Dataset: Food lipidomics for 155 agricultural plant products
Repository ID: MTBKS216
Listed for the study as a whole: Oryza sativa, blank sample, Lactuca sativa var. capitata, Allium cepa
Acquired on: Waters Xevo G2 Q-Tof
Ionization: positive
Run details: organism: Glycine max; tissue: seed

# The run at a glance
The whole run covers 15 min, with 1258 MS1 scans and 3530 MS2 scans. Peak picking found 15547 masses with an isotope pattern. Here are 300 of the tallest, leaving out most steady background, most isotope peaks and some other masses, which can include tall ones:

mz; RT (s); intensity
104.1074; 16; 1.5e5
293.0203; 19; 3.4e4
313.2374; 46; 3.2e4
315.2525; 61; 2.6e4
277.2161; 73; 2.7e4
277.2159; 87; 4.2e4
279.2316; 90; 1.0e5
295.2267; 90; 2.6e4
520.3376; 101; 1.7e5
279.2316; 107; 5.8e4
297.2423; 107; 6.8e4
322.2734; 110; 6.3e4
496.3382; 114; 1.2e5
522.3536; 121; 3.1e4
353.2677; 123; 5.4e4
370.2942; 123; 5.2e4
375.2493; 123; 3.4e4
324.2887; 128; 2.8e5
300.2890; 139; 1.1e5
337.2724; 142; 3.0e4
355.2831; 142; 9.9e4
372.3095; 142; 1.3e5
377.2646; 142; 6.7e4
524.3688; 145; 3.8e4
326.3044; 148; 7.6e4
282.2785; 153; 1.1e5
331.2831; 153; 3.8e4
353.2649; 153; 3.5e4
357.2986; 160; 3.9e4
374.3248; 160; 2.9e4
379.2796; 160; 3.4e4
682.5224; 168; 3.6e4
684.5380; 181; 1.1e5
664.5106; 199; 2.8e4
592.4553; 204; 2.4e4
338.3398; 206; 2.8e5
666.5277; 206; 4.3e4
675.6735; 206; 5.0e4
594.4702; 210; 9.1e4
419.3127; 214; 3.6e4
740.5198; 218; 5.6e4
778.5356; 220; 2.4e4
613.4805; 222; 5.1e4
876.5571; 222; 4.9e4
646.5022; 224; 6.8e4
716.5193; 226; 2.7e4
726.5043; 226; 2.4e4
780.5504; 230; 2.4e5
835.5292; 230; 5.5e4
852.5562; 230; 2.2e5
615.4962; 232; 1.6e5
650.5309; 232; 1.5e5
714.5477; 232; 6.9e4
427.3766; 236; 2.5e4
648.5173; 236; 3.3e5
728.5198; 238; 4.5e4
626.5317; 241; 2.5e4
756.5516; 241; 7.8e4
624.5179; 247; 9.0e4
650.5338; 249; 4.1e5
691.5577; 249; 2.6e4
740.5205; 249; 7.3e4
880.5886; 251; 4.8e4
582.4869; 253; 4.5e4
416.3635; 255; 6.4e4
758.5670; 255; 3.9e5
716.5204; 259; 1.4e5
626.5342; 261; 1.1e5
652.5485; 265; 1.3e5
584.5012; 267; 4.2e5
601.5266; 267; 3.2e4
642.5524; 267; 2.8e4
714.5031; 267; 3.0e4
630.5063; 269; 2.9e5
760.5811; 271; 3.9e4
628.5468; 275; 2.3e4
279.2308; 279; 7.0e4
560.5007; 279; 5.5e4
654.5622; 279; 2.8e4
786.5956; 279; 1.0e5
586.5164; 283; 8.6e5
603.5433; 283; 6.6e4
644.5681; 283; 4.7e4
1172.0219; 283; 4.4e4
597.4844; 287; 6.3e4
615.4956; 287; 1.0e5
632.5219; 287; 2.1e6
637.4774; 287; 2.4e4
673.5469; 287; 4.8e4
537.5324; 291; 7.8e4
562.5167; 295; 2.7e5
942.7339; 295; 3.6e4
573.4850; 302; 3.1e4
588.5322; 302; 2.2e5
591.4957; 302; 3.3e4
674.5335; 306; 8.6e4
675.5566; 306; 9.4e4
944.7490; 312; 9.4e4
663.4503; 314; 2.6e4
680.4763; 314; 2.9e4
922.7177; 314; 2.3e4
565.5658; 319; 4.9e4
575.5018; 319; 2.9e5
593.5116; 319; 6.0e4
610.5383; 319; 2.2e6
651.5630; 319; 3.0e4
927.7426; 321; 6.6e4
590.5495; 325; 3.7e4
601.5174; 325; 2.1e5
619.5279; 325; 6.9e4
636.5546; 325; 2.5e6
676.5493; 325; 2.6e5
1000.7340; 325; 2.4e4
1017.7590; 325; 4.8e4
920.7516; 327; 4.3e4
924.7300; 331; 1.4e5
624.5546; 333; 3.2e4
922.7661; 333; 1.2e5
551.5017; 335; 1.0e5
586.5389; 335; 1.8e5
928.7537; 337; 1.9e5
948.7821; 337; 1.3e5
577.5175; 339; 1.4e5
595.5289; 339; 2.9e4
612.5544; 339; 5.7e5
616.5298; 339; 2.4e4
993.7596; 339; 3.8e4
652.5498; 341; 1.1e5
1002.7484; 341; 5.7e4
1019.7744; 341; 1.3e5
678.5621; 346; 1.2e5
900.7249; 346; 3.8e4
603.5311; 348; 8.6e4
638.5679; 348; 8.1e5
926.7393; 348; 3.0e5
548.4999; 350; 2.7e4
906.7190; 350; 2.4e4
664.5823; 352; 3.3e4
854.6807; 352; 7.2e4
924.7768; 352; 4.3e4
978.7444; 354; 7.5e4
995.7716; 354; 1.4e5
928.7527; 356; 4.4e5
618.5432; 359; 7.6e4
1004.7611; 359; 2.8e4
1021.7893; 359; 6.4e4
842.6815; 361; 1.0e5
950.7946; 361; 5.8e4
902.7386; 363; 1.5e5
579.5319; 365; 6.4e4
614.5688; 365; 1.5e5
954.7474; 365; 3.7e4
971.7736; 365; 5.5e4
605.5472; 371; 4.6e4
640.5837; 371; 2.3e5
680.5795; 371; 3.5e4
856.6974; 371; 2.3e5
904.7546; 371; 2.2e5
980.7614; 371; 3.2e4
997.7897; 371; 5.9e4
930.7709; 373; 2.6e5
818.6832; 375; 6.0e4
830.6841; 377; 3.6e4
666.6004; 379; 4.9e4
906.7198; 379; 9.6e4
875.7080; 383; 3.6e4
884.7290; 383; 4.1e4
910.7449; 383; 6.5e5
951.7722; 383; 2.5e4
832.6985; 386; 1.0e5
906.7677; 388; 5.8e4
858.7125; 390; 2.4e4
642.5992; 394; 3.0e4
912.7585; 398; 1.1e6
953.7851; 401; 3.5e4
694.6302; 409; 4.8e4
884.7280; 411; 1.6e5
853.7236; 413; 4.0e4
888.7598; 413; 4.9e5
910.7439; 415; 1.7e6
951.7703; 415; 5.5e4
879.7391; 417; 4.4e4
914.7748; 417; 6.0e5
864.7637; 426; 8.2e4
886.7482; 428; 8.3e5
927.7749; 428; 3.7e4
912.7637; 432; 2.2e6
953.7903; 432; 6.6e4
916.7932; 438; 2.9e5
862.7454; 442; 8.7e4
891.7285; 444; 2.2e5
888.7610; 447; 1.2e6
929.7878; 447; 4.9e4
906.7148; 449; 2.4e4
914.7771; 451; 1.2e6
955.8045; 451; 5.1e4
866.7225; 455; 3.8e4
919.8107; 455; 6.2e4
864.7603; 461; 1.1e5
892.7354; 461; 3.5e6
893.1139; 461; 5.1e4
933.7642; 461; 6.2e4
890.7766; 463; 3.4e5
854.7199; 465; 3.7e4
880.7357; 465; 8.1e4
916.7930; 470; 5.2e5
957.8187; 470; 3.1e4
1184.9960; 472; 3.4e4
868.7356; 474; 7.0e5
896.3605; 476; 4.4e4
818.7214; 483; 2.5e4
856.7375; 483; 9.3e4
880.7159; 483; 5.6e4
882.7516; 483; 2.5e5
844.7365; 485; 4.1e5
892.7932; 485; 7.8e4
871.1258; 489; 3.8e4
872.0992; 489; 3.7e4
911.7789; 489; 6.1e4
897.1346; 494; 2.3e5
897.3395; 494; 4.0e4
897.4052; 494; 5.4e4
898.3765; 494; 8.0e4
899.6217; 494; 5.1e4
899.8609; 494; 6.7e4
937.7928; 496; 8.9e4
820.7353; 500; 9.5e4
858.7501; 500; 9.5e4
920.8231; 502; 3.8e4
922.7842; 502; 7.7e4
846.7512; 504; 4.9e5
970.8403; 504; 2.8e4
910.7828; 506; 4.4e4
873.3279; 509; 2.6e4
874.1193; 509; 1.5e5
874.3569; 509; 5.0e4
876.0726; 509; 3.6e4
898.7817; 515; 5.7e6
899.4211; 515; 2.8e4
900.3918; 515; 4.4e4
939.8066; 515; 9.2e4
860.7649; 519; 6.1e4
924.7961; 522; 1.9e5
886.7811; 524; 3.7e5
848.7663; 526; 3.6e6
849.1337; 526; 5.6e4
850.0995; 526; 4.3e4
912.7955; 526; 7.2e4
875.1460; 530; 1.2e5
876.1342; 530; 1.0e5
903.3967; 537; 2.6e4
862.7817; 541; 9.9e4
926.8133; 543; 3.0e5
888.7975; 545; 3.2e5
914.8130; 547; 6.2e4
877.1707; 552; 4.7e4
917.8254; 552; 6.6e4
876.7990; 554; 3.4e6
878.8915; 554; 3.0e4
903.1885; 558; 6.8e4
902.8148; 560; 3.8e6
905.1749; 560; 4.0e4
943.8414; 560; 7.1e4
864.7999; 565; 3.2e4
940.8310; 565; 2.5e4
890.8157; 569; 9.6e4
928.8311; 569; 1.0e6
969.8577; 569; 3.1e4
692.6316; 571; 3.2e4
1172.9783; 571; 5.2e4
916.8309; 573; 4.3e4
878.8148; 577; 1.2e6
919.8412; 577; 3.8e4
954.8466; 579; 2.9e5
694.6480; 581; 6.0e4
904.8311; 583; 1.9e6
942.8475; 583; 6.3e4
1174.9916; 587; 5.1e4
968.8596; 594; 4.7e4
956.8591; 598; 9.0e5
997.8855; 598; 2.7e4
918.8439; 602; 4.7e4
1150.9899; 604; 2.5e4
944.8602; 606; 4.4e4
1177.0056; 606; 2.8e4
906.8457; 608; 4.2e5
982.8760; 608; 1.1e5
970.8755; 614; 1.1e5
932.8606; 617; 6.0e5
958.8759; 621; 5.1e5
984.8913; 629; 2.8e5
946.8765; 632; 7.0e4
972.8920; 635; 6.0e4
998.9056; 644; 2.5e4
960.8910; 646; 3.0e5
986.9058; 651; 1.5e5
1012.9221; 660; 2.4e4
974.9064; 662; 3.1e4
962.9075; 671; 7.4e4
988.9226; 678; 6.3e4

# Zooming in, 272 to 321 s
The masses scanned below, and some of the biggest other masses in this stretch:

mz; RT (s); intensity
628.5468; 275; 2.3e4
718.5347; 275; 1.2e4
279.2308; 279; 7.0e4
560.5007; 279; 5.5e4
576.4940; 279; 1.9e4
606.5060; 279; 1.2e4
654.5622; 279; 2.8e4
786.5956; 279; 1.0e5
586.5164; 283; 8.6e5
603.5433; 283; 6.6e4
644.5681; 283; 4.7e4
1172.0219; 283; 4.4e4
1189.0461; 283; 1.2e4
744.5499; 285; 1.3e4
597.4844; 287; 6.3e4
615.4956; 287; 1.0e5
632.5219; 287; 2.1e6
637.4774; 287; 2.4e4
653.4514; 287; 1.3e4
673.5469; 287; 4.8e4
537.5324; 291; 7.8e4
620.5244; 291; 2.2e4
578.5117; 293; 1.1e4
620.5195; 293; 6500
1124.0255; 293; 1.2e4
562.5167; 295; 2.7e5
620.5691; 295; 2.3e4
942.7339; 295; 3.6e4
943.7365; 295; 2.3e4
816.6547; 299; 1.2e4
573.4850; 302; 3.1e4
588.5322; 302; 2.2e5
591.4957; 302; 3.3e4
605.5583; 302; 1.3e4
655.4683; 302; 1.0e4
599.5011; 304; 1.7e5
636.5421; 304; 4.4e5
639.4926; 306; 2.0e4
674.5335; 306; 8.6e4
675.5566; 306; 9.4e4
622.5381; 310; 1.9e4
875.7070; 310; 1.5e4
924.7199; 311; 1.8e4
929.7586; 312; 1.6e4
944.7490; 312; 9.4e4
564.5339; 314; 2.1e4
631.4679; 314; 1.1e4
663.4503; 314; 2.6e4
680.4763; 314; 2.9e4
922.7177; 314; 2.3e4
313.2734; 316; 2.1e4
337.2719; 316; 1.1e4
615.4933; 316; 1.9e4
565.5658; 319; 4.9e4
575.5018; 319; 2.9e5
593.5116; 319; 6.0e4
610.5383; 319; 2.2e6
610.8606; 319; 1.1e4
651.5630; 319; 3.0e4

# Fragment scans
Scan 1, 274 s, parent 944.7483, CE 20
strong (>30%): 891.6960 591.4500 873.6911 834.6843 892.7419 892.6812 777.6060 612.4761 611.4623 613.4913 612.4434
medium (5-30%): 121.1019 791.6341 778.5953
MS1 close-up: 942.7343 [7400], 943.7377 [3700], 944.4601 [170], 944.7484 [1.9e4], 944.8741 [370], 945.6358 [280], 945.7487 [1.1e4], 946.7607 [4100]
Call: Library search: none. No formula scored well.

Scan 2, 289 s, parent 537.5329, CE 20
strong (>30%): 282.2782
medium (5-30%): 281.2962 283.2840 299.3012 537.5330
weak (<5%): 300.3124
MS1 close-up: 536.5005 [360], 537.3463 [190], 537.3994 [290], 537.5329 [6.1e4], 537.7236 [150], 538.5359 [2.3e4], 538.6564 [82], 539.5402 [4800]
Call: [M+H]+ of C34H68N2O2; a weak lead is N-[2-(hexadecanoylamino)ethyl]hexadecanamide, CCCCCCCCCCCCCCCC(=O)NCCNC(=O)CCCCCCCCCCCCCCC or something close to it. (p = 0.68). Class: Fatty Acyls.
Annotated peaks:
  281.2962 = C18H37N2+
  282.2782 = C18H36NO+
  537.5330 = C34H69N2O2+ (precursor)

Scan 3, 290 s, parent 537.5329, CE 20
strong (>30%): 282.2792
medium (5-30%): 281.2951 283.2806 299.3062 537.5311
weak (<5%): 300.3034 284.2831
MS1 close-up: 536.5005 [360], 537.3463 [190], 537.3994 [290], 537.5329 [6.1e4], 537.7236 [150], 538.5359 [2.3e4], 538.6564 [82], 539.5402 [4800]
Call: [M+H]+ of C34H68N2O2; a weak lead is N-[2-(hexadecanoylamino)ethyl]hexadecanamide, CCCCCCCCCCCCCCCC(=O)NCCNC(=O)CCCCCCCCCCCCCCC or something close to it. (p = 0.68). Class: Fatty Acyls.
Annotated peaks:
  281.2951 = C18H37N2+
  282.2792 = C18H36NO+
  299.3062 = C18H39N2O+
  537.5311 = C34H69N2O2+ (precursor)

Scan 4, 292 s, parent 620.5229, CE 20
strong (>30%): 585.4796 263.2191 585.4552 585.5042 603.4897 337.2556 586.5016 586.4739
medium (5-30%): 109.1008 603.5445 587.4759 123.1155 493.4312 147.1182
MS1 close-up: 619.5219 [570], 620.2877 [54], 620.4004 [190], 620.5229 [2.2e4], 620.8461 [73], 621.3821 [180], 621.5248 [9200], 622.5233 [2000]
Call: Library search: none. No formula scored well. Low-mass fragments fit 109.1008 C8H13+.

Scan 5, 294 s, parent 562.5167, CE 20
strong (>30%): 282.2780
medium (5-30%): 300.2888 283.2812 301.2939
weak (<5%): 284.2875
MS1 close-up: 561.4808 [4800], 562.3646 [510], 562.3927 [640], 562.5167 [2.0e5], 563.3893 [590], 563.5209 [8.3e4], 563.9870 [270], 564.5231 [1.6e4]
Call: Composition C36H68NO3+; not identified further. (p = 1.00).
Annotated peaks:
  282.2780 = C18H36NO+
  300.2888 = C18H38NO2+

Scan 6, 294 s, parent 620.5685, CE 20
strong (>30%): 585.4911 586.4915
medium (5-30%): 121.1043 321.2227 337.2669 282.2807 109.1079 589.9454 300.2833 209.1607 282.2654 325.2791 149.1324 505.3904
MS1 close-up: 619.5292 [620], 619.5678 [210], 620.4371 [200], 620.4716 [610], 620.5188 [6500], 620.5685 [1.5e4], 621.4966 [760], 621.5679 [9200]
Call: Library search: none. No formula scored well. Low-mass fragments fit 149.1324 C11H17+.

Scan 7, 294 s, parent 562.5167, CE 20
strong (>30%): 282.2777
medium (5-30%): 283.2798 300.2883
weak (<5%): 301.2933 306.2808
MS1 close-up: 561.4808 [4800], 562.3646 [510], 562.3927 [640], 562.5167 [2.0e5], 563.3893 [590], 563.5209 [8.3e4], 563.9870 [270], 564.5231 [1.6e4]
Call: Composition C36H68NO3+; not identified further. (p = 1.00). Class: Fatty Acyls.
Annotated peaks:
  282.2777 = C18H36NO+
  300.2883 = C18H38NO2+

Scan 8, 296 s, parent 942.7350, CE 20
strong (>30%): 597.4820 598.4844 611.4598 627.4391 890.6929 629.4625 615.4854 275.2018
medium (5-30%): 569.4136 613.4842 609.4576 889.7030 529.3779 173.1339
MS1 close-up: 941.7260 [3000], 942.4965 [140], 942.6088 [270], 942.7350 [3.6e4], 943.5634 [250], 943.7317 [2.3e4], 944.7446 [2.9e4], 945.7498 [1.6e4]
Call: Composition C57H100NO9+; not identified further. This scan alone may not settle the call.

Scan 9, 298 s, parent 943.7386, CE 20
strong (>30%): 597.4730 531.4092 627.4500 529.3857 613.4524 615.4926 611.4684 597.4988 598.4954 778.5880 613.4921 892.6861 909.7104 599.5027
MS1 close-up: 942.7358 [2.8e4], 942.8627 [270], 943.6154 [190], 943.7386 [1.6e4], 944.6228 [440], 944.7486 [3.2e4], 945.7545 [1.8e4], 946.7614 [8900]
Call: Composition C57H100NO9+; not identified further. What was isolated is the M+1 isotope of that ion. (p = 0.95)

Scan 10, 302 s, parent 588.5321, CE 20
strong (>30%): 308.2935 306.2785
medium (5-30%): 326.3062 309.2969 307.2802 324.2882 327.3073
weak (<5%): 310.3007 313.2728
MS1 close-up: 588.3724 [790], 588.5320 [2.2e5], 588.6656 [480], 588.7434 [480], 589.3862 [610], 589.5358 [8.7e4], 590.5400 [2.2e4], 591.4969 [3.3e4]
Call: Likely formula C38H69NO3 ([M+H]+, ion C38H70NO3+). (p = 0.83).
Candidates for C38H69NO3 [M+H]+, with the chance of each:
  0.14 CCCCCC=CCC=CCCCCCCCC(=O)NCCOC(=O)CCCCCCCC=CCCCCCCCC (in silico)
  0.86 not listed
Annotated peaks:
  306.2785 = C20H36NO+
  308.2935 = C20H38NO+
  324.2882 = C20H38NO2+
  326.3062 = C20H40NO2+

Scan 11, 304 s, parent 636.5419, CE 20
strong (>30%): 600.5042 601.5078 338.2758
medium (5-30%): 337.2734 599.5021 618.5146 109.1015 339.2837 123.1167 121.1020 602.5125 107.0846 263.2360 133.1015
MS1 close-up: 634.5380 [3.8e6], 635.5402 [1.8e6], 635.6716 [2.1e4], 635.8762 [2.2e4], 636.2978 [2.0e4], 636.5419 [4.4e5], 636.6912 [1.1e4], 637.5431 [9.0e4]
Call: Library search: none. No formula scored well. Low-mass fragments fit 133.1015 C10H13+, 109.1015 C8H13+.

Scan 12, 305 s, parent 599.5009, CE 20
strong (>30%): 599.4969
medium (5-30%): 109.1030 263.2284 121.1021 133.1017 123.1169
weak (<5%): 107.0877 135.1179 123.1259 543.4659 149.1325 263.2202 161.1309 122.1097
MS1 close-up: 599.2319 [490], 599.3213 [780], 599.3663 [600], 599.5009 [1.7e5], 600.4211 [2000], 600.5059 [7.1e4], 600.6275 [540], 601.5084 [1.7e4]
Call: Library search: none. No formula scored well. Low-mass fragments fit 149.1325 C11H17+, 133.1017 C10H13+.

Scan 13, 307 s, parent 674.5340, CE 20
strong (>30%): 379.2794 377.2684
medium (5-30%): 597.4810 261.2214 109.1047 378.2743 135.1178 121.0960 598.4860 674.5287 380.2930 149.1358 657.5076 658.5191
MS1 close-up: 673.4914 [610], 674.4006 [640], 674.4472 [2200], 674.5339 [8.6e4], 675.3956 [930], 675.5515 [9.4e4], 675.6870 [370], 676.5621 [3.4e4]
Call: Tentative composition C41H72NO6+. This scan alone may not settle the call.

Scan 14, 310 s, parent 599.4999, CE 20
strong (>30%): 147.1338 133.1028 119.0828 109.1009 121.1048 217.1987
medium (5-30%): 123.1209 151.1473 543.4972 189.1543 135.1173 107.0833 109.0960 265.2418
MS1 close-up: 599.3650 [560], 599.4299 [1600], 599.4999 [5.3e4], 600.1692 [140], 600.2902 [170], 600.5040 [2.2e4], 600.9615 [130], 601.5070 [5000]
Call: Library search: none. No formula scored well. Low-mass fragments fit 151.1473 C11H19+, 109.1009 C8H13+.

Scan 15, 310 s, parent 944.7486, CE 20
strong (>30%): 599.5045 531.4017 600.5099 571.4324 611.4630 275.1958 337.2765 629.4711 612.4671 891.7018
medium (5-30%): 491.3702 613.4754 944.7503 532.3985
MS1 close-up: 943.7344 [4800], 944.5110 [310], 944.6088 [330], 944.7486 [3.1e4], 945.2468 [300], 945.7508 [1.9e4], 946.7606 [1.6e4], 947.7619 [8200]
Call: Tentative composition C57H102NO9+. (p = 0.86).
Annotated peaks:
  337.2765 = C24H35N+•
  531.4017 = C33H55O5+
  532.3985 = C32H54NO5+
  571.4324 = C36H59O5+
  599.5045 = C39H67O4+
  600.5099 = C39H68O4+•
  891.7018 = C57H95O7+
  944.7503 = C57H102NO9+ (precursor)

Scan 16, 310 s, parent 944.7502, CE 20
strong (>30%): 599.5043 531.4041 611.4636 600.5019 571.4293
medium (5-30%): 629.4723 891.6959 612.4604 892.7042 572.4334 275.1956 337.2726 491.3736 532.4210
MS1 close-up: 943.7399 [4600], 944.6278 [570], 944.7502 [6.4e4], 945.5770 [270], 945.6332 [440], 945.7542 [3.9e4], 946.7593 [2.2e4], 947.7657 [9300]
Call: Tentative composition C57H102NO9+. (p = 0.86).
Annotated peaks:
  337.2726 = C21H37O3+
  491.3736 = C30H51O5+
  531.4041 = C33H55O5+
  532.4210 = C29H58NO7+
  599.5043 = C39H67O4+
  600.5019 = C38H66NO4+
  611.4636 = C39H63O5+
  612.4604 = C38H62NO5+
  892.7042 = C56H94NO7+

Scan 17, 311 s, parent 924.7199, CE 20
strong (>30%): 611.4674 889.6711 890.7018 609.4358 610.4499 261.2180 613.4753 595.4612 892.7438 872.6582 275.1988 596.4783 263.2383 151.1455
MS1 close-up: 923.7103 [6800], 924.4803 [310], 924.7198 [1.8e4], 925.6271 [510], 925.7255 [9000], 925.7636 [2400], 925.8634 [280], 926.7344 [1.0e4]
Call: Composition C57H98NO8+; not identified further. This scan alone may not settle the call. (p = 0.95).
Annotated peaks:
  263.2383 = C18H31O+
  595.4612 = C38H61NO4+•
  596.4783 = C39H64O4+•
  609.4358 = C35H61O8+
  610.4499 = C38H60NO5+
  611.4674 = C39H63O5+
  890.7018 = C57H94O7+•

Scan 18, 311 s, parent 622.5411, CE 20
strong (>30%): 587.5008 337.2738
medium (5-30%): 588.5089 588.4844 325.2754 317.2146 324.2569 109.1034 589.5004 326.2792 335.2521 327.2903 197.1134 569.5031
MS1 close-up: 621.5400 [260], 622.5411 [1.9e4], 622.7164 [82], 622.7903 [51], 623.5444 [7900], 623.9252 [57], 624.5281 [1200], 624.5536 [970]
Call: Level 3: DG 17:1_18:2 | C38H68O5 | [M+NH4]+.
Annotated peaks:
  325.2754 = C20H37O3+
  327.2903 = C20H39O3+
  337.2738 = C21H37O3+
  587.5008 = C38H67O4+
  588.5089 = C38H68O4+•

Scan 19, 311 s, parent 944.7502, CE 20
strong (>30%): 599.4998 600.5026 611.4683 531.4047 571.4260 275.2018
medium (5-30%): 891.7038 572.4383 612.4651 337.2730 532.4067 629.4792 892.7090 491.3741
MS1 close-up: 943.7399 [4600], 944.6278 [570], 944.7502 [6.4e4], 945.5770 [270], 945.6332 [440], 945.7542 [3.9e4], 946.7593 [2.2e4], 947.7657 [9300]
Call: Tentative composition C57H102NO9+. (p = 0.86).
Annotated peaks:
  275.2018 = C18H27O2+
  337.2730 = C21H37O3+
  491.3741 = C30H51O5+
  531.4047 = C33H55O5+
  571.4260 = C35H57NO5+•
  599.4998 = C39H67O4+
  611.4683 = C39H63O5+
  612.4651 = C38H62NO5+
  629.4792 = C39H65O6+
  891.7038 = C57H95O7+

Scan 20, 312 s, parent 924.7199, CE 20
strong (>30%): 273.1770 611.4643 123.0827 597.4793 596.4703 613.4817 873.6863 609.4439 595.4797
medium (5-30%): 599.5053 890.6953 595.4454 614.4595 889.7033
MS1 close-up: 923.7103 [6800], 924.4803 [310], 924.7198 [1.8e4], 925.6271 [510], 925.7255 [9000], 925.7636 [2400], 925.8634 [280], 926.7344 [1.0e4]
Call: Composition C57H98NO8+; not identified further. (p = 0.95). Class: Glycerolipids. This scan alone may not settle the call.
Annotated peaks:
  595.4454 = C34H61NO7+•
  595.4797 = C35H65NO6+•
  596.4703 = C38H62NO4+
  599.5053 = C39H67O4+
  611.4643 = C39H63O5+
  613.4817 = C39H65O5+
  614.4595 = C34H64NO8+
  873.6863 = C56H91NO6+•
  890.6953 = C57H94O7+•

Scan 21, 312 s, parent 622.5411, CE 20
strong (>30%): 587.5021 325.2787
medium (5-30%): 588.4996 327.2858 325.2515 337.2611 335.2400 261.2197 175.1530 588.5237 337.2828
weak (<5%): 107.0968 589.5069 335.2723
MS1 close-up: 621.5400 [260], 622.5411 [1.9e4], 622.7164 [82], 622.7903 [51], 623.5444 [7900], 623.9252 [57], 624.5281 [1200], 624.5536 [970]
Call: Tentative composition C38H72NO5+. (p = 0.62).
Annotated peaks:
  261.2197 = C18H29O+
  325.2515 = C23H33O+
  335.2723 = C25H35+
  587.5021 = C38H67O4+
  588.4996 = C37H66NO4+

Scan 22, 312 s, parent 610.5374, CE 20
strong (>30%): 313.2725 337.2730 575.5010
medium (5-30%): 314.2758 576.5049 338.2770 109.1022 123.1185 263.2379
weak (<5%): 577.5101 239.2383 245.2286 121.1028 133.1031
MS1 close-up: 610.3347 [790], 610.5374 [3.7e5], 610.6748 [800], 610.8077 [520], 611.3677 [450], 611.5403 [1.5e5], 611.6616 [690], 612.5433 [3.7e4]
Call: diacylglycerol; DG 16:0_18:2; C37H68O5; [M+NH4]+.
Annotated peaks:
  109.1022 = C8H13+
  263.2379 = C18H31O+
  313.2725 = C19H37O3+
  337.2730 = C21H37O3+
  575.5010 = C37H67O4+

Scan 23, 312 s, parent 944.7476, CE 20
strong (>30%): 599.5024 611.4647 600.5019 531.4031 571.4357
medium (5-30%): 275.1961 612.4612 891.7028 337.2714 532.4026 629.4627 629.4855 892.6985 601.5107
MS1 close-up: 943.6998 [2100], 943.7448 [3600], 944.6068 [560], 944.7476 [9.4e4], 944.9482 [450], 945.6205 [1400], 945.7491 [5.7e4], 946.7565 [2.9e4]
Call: Composition C57H102NO9+; not identified further. This scan alone may not settle the call. (p = 0.95).
Annotated peaks:
  531.4031 = C33H55O5+
  532.4026 = C32H54NO5+
  571.4357 = C36H59O5+
  599.5024 = C39H67O4+
  600.5019 = C38H66NO4+
  611.4647 = C39H63O5+
  612.4612 = C38H62NO5+
  629.4627 = C35H65O9+
  891.7028 = C57H95O7+
  892.6985 = C56H94NO7+

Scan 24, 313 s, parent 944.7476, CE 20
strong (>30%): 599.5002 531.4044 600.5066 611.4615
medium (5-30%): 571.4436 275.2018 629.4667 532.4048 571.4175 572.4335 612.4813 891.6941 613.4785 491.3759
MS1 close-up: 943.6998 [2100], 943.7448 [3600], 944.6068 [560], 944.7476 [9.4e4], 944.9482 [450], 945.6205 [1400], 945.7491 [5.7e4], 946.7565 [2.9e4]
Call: Composition C57H102NO9+; not identified further. (p = 0.91).
Annotated peaks:
  275.2018 = C18H27O2+
  531.4044 = C33H55O5+
  571.4175 = C32H59O8+
  572.4335 = C35H58NO5+
  599.5002 = C39H67O4+
  612.4813 = C35H66NO7+
  629.4667 = C38H63NO6+•

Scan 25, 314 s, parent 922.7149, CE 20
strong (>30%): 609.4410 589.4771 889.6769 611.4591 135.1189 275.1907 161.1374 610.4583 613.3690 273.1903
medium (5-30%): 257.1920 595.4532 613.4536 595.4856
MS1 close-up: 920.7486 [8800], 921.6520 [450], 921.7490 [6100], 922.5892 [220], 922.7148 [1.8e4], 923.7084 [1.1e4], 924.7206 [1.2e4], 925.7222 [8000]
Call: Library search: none. No formula scored well.

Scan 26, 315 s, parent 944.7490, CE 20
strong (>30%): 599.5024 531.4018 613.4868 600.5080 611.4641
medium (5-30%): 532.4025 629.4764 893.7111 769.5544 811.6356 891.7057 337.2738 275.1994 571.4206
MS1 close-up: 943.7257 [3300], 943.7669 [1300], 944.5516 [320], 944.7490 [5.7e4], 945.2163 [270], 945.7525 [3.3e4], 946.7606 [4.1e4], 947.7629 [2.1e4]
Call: Composition C57H102NO9+; not identified further. (p = 0.91). Class: Glycerolipids.
Annotated peaks:
  275.1994 = C18H27O2+
  337.2738 = C21H37O3+
  531.4018 = C33H55O5+
  571.4206 = C32H59O8+
  599.5024 = C39H67O4+
  611.4641 = C39H63O5+
  629.4764 = C39H65O6+
  811.6356 = C50H85NO7+•
  891.7057 = C57H95O7+
  893.7111 = C56H95NO7+•

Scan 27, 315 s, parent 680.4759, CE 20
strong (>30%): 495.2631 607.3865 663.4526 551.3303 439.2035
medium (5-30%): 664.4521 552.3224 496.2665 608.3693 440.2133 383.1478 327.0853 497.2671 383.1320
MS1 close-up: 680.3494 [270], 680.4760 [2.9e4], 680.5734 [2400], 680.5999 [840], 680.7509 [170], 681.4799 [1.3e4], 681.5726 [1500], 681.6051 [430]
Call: Composition C42H67NO4P+; not identified further. (p = 0.94).
Annotated peaks:
  439.2035 = C26H32O4P+
  440.2133 = C26H33O4P+•
  495.2631 = C30H40O4P+
  551.3303 = C34H48O4P+
  552.3224 = C33H47NO4P+
  663.4526 = C42H64O4P+
  664.4521 = C41H63NO4P+

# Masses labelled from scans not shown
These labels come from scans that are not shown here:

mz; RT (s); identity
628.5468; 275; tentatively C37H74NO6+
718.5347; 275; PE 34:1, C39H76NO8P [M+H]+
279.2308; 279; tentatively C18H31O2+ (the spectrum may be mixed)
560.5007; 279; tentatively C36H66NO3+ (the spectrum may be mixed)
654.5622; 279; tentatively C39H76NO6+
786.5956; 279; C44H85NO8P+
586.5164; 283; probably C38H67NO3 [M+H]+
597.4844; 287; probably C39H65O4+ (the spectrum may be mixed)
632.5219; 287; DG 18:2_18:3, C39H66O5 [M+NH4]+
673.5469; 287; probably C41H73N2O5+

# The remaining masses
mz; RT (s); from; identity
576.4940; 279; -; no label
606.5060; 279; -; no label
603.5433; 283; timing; probably [M+NH4]+ of the molecule that gives 586.5164 (C38H67NO3)
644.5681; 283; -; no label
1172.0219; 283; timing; probably [2M+H]+ of the molecule that gives 586.5164 (C38H67NO3)
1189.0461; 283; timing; probably [2M+NH4]+ of the molecule that gives 586.5164 (C38H67NO3)
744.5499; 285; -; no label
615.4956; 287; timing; probably [M+H]+ of the molecule that gives 632.5219 (DG 18:2_18:3)
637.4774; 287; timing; probably [M+Na]+ of the molecule that gives 632.5219 (DG 18:2_18:3)
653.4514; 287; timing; probably [M+K]+ of the molecule that gives 632.5219 (DG 18:2_18:3)
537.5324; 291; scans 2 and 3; tentatively N-[2-(hexadecanoylamino)ethyl]hexadecanamide or an isomer, C34H68N2O2 [M+H]+, usually a lab contaminant
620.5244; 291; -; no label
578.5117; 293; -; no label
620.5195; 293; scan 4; no label
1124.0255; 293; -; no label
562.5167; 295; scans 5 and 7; C36H68NO3+
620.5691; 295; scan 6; no label
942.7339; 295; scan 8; probably C57H100NO9+
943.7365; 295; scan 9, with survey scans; probably an isotope peak of 942.7339
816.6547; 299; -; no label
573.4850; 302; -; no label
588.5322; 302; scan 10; probably C38H69NO3 [M+H]+
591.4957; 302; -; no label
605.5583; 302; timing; probably [M+NH4]+ of the molecule that gives 588.5322 (C38H69NO3)
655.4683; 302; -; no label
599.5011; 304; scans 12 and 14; no label
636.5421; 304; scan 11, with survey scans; probably an isotope peak of 634.5380
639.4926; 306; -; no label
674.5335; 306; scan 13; tentatively C41H72NO6+
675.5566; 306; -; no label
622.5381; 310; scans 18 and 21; DG 17:1_18:2, C38H68O5 [M+NH4]+
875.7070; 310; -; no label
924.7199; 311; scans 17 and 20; probably C57H98NO8+
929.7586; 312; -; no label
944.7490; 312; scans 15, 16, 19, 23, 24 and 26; tentatively C57H102NO9+
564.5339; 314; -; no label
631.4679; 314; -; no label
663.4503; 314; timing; probably an in-source fragment of the molecule that gives 680.4763 (C42H67NO4P+)
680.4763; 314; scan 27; C42H67NO4P+
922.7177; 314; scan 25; no label
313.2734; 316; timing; probably an in-source fragment of the molecule that gives 610.5383 (DG 16:0_18:2)
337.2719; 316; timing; probably an in-source fragment of the molecule that gives 610.5383 (DG 16:0_18:2)
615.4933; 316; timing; probably [M+Na]+ of the molecule that gives 610.5383 (DG 16:0_18:2)
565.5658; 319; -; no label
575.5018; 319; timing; probably [M+H-H2O]+ of the molecule that gives 610.5383 (DG 16:0_18:2)
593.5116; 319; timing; probably [M+H]+ of the molecule that gives 610.5383 (DG 16:0_18:2)
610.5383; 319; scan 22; DG 16:0_18:2, C37H68O5 [M+NH4]+
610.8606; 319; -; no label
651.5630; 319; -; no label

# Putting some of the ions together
- At 283 s, 4 masses probably come from one molecule, C38H67NO3: 586.5164 [M+H]+, 603.5433 [M+NH4]+, 1172.0219 [2M+H]+ and 1189.0461 [2M+NH4]+.
- At 287 s, 4 masses probably come from one molecule, DG 18:2_18:3 (C39H66O5): 632.5219 [M+NH4]+, 615.4956 [M+H]+, 637.4774 [M+Na]+ and 653.4514 [M+K]+.
- At 302 s, 2 masses probably come from one molecule, C38H69NO3: 588.5322 [M+H]+ and 605.5583 [M+NH4]+.
- At 319 s, 6 masses probably come from one molecule, DG 16:0_18:2 (C37H68O5): 610.5383 [M+NH4]+, 593.5116 [M+H]+, 615.4933 [M+Na]+, 575.5018 [M+H-H2O]+, 313.2734 fragment and 337.2719 fragment.